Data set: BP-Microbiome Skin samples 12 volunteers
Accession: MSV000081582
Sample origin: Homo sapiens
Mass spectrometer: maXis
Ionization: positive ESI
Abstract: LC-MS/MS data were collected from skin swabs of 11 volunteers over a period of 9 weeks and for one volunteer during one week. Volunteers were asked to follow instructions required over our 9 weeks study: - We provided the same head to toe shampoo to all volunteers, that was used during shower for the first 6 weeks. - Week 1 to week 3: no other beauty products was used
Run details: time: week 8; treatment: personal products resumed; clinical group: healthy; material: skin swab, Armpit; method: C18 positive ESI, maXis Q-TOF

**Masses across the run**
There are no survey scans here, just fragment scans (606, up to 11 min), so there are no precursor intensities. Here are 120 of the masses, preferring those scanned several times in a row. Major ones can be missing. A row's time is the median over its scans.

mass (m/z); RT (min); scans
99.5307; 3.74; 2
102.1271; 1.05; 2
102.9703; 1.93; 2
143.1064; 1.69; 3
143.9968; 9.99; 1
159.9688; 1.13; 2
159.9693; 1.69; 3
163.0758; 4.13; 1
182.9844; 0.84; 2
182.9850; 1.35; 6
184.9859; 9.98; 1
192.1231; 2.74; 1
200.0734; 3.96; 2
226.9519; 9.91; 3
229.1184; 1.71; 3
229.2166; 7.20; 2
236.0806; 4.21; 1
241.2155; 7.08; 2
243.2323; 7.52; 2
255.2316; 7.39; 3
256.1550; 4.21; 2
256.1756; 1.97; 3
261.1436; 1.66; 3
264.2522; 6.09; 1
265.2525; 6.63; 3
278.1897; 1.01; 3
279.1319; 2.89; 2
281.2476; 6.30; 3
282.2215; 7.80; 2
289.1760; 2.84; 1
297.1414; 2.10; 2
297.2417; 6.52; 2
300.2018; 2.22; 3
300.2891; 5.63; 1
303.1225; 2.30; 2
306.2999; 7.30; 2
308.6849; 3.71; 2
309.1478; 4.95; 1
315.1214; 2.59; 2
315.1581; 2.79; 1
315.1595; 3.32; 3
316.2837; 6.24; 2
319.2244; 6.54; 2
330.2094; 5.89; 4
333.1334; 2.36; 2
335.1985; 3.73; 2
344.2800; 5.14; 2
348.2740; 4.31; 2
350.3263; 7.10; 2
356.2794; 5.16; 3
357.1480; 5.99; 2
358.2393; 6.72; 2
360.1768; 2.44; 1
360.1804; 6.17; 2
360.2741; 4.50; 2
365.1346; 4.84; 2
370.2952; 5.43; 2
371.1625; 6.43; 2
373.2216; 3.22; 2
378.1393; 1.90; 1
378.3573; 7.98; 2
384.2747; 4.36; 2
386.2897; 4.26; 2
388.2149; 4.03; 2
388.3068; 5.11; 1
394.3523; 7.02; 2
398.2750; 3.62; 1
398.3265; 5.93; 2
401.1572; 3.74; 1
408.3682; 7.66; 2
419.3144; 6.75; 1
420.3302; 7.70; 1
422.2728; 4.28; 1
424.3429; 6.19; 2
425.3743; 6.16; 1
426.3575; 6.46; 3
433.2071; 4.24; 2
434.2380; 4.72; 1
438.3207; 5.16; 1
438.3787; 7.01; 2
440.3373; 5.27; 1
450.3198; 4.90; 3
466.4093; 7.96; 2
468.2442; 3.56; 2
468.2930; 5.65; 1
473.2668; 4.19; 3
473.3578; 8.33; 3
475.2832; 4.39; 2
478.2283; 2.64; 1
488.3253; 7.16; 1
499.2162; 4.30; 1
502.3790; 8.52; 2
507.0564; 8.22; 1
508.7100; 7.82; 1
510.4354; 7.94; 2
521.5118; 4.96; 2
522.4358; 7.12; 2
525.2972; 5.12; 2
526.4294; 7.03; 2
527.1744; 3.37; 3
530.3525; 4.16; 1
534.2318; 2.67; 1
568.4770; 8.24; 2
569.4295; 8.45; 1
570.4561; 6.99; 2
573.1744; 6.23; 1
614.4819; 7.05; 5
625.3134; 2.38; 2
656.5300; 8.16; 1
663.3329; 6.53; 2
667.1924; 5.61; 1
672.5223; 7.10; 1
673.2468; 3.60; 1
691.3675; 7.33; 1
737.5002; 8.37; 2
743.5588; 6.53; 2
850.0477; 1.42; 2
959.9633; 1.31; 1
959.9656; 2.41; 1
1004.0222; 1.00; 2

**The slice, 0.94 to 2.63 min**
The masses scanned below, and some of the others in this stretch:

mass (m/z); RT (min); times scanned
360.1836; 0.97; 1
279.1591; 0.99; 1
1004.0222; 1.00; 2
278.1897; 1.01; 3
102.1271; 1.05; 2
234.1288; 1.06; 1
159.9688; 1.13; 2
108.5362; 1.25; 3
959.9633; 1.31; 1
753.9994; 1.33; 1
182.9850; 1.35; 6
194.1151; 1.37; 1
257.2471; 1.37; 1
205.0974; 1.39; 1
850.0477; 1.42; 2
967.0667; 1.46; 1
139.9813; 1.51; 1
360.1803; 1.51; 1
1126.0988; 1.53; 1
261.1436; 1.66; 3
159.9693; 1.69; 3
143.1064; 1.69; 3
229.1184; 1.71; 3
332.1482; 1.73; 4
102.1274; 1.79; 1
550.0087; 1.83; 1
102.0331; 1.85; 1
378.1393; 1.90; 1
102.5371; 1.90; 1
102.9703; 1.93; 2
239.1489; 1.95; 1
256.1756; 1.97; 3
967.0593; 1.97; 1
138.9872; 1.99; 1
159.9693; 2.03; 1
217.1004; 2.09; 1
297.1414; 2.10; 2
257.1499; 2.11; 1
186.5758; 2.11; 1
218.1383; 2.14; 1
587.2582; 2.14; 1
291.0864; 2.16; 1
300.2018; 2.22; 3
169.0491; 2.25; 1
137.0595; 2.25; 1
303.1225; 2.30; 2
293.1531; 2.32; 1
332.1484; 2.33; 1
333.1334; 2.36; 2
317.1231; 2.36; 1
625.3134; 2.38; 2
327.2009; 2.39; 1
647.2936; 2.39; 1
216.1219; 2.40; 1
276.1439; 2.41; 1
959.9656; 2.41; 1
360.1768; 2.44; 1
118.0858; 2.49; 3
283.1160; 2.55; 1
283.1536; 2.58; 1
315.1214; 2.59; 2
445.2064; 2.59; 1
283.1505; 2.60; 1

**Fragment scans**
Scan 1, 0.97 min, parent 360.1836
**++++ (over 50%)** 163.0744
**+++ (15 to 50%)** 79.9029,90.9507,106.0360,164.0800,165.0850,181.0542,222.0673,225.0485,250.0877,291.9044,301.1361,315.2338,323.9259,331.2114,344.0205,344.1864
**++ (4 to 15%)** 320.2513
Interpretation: Ion formula probably C20H26NO5+. A better scan would help confirm this. Much of the strong signal is not assigned to this ion.

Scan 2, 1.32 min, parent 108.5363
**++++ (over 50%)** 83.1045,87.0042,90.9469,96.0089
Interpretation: Reads as inorganic or metal-containing ion. A better scan would help confirm this.

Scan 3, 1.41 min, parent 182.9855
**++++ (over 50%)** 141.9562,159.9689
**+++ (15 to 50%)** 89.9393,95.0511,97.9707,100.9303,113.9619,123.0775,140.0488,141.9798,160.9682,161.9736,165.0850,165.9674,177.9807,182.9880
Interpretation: Reads as inorganic or metal-containing ion. A better scan would help confirm this.

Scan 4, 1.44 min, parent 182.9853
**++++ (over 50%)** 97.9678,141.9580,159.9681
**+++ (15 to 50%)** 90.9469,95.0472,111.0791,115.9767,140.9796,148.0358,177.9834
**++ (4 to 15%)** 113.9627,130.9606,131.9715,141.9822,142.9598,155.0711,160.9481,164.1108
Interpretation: Reads as inorganic or metal-containing ion.

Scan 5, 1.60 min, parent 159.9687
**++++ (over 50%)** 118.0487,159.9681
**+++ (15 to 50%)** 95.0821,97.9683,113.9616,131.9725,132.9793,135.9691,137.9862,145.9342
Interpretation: Ion formula probably C4H2NO4S+. A better scan would help confirm this.

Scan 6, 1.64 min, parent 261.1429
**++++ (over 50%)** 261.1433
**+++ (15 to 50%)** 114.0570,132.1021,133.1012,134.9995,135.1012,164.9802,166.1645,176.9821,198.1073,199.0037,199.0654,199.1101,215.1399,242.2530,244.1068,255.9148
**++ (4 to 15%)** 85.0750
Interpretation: Composition C11H21N2O5+; not identified further. A better scan would help confirm this. Much of the strong signal is not assigned to this ion.

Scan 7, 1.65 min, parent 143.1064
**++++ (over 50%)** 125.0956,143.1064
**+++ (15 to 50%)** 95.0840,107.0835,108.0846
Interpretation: Ion C8H15O2+, likely [M+H]+ of C8H14O2; structure open.
Assigned peaks:
- 95.0840 = C7H11+ (CH4O2 lost)
- 125.0956 = C8H13O+ (H2O lost)
- 143.1064 = C8H15O2+ precursor
Candidates for C8H14O2 [M+H]+, with the chance of each:
- 4-prop-1-en-2-yloxan-2-ol, C=C(C)C1CCOC(O)C1 (9%)
- 1-ethyl-2-oxabicyclo[2.2.1]heptan-7-ol, CCC12CCC(CO1)C2O (6%)
- (1-methyl-2-oxabicyclo[2.2.1]heptan-4-yl)methanol, CC12CCC(CO)(CO1)C2 (6%)
- (4-methyl-7-oxabicyclo[2.2.1]heptan-1-yl)methanol, CC12CCC(CO)(CC1)O2 (4%)
- not listed (75%)

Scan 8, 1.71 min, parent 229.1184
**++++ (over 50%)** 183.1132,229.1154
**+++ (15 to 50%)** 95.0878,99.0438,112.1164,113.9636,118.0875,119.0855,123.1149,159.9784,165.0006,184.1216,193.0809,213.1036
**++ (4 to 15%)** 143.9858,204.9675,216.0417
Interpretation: Losses from the precursor: CH2O2 to 183.1132. Fragments with one fitting formula: 119.0855 C9H11+, 118.0875 C5H12NO2+. Formula: undetermined. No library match.

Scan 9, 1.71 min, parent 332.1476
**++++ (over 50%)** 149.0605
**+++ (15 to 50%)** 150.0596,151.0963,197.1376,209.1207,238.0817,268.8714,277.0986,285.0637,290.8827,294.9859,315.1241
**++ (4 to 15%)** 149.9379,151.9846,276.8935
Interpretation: Composition C18H22NO5+; not identified further. A better scan would help confirm this.
Assigned peaks:
- 149.0605 = C9H9O2+
- 151.0963 = C6H15O4+
- 315.1241 = C18H19O5+ (NH3 lost)

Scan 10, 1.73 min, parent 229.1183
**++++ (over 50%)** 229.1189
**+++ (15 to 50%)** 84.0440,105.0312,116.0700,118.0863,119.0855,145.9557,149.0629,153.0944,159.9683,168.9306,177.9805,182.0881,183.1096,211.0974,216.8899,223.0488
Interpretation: Composition C10H17N2O4+; not identified further. A better scan would help confirm this.

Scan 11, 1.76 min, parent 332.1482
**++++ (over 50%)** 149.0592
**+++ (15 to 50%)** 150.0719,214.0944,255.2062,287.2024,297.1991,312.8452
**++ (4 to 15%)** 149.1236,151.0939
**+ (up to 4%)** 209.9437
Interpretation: Composition C18H22NO5+; not identified further. A better scan would help confirm this. Much of the strong signal is not assigned to this ion.

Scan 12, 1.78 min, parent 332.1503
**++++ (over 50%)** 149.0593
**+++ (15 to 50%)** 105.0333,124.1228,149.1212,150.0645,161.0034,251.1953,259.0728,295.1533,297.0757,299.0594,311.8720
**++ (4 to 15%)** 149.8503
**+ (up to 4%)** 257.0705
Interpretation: Composition C18H22NO5+; not identified further. A better scan would help confirm this. Much of the strong signal is not assigned to this ion.

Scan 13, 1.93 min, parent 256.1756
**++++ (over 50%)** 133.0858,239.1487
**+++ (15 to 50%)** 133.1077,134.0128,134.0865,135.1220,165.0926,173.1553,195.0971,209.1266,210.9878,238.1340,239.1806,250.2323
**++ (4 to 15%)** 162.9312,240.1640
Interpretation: Composition C10H26NO6+; not identified further. A better scan would help confirm this.

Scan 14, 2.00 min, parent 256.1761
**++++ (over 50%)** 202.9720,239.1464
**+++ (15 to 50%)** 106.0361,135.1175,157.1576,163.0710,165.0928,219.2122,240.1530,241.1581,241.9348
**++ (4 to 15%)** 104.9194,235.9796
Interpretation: Composition C10H26NO6+; not identified further. A better scan would help confirm this. Much of the strong signal is not assigned to this ion.

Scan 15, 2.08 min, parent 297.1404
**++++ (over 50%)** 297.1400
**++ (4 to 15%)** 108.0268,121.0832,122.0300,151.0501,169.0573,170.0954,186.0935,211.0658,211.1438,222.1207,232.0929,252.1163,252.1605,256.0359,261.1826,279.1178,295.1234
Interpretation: Ion formula probably C12H22N2NaO5+. A better scan would help confirm this.

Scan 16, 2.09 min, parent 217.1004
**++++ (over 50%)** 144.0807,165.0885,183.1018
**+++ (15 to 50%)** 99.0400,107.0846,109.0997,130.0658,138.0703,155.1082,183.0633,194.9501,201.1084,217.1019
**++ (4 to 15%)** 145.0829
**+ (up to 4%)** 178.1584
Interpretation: Formula: undetermined. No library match.

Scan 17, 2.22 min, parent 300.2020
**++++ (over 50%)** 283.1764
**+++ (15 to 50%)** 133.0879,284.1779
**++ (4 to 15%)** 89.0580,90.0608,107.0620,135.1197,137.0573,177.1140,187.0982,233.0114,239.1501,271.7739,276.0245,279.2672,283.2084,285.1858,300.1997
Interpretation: Ion formula probably C12H30NO7+. This ion alone may not settle the call.
Assigned peaks:
- 239.1501 = C10H23O6+ (C2H7NO lost)
- 283.1764 = C12H27O7+ (NH3 lost)
- 300.1997 = C12H30NO7+ precursor

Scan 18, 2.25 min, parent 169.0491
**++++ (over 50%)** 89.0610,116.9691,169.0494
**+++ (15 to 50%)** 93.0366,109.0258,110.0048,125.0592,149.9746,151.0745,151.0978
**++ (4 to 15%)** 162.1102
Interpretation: Ion formula probably C8H9O4+. Much of the strong signal is not assigned to this ion.

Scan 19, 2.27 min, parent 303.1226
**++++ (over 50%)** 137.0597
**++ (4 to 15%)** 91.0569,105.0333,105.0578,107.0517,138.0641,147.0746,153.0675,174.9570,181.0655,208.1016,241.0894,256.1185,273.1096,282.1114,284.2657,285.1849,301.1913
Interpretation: Ion formula probably C17H19O5+.
Assigned peaks:
- 105.0333 = C7H5O+
- 137.0597 = C8H9O2+
- 181.0655 = C13H9O+
- 273.1096 = C16H17O4+ (CH2O lost)

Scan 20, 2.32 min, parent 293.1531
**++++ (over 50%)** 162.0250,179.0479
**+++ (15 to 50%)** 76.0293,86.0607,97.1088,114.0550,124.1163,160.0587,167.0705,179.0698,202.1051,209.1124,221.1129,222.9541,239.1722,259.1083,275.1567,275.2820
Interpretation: Ion formula probably C12H25N2O4S+. A better scan would help confirm this.

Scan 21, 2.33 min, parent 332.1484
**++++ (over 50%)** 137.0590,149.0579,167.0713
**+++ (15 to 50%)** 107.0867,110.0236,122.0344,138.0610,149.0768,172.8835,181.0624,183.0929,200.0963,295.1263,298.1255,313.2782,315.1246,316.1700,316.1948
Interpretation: Ion formula probably C18H22NO5+. Much of the strong signal is not assigned to this ion.

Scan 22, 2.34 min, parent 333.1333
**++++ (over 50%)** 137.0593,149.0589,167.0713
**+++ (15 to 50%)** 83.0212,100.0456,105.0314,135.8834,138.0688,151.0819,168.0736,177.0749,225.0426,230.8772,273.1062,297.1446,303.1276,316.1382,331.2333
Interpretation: Ion formula probably C18H21O6+. Much of the strong signal is not assigned to this ion.

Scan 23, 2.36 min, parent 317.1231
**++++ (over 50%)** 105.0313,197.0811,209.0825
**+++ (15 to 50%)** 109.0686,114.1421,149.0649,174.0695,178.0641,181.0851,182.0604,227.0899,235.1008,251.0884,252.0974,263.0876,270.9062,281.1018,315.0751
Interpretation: Ion formula probably C14H21O8+. A better scan would help confirm this. Much of the strong signal is not assigned to this ion.

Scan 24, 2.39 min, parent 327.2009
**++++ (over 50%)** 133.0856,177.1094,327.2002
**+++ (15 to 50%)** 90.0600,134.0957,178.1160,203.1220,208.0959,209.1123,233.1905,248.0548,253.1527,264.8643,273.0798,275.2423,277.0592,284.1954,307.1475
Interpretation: C14H30O8, seen as [M+H]+; assigned to heptaethylene glycol, OCCOCCOCCOCCOCCOCCOCCO. Much of the strong signal is not assigned to this ion.

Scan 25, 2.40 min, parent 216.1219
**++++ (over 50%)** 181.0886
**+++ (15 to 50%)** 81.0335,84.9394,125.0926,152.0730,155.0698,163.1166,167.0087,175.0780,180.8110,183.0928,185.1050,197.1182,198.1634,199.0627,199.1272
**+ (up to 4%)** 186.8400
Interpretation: Ion formula probably C10H18NO4+. A better scan would help confirm this. Much of the strong signal is not assigned to this ion.

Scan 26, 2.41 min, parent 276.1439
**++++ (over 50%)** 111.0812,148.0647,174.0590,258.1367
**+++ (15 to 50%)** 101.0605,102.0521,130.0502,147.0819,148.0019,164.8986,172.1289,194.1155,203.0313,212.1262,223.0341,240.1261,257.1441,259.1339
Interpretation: Composition C12H22NO6+; not identified further. A better scan would help confirm this.

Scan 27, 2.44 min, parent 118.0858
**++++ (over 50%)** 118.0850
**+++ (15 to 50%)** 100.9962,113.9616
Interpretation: Ion formula probably C5H12NO2+. A better scan would help confirm this.

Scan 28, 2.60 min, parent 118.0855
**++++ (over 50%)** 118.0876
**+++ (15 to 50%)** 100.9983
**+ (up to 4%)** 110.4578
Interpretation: Ion formula probably C5H12NO2+. A better scan would help confirm this.

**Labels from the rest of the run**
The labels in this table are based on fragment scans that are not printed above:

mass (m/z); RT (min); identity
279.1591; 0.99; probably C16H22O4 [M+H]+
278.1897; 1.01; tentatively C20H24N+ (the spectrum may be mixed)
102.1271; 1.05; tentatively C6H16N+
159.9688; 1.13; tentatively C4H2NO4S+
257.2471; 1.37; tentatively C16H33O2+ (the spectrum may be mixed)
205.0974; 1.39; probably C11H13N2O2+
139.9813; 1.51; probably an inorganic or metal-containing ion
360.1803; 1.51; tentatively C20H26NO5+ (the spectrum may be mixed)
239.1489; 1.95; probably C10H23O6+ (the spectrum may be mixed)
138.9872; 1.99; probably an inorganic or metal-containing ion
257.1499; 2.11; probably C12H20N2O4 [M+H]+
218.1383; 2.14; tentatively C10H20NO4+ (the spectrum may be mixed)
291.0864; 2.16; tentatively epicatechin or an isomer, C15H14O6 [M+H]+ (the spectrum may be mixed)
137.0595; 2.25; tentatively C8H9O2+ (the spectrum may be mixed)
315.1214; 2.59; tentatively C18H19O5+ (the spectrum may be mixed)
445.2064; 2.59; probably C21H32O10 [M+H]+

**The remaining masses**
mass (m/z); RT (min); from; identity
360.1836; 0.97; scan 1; tentatively C20H26NO5+ (the spectrum may be mixed)
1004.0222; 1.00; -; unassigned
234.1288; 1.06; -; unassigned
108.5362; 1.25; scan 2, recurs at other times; probably an inorganic or metal-containing ion (perhaps background, or a peak's tail)
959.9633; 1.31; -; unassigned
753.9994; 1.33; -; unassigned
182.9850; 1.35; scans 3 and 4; probably an inorganic or metal-containing ion
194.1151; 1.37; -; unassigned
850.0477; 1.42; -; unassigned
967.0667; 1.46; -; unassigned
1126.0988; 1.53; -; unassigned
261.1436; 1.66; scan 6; probably C11H21N2O5+ (the spectrum may be mixed)
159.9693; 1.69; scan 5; tentatively C4H2NO4S+
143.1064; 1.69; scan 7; probably C8H14O2 [M+H]+
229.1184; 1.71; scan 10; probably C10H17N2O4+
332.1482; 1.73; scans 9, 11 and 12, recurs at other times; probably C18H22NO5+ (perhaps background, or a peak's tail)
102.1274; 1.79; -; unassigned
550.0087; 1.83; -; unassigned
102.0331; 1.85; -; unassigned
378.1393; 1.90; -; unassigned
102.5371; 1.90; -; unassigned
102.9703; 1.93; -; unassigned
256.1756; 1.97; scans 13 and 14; probably C10H26NO6+
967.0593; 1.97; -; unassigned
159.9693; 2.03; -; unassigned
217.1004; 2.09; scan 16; unassigned
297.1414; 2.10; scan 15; tentatively C12H22N2NaO5+
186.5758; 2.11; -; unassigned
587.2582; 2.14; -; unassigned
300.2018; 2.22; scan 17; tentatively C12H30NO7+
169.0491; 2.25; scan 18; tentatively C8H9O4+ (the spectrum may be mixed)
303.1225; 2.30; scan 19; tentatively C17H19O5+
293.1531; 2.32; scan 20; tentatively C12H25N2O4S+
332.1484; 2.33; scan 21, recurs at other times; tentatively C18H22NO5+ (the spectrum may be mixed) (perhaps background, or a peak's tail)
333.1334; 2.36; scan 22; tentatively C18H21O6+ (the spectrum may be mixed)
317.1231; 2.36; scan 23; tentatively C14H21O8+ (the spectrum may be mixed)
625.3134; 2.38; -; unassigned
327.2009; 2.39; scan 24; likely heptaethylene glycol, C14H30O8 [M+H]+ (the spectrum may be mixed), usually a lab contaminant
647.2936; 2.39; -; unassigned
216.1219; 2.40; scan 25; tentatively C10H18NO4+ (the spectrum may be mixed)
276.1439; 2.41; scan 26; probably C12H22NO6+
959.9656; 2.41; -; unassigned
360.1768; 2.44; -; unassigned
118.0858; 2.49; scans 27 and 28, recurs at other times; tentatively C5H12NO2+ (perhaps background, or a peak's tail)
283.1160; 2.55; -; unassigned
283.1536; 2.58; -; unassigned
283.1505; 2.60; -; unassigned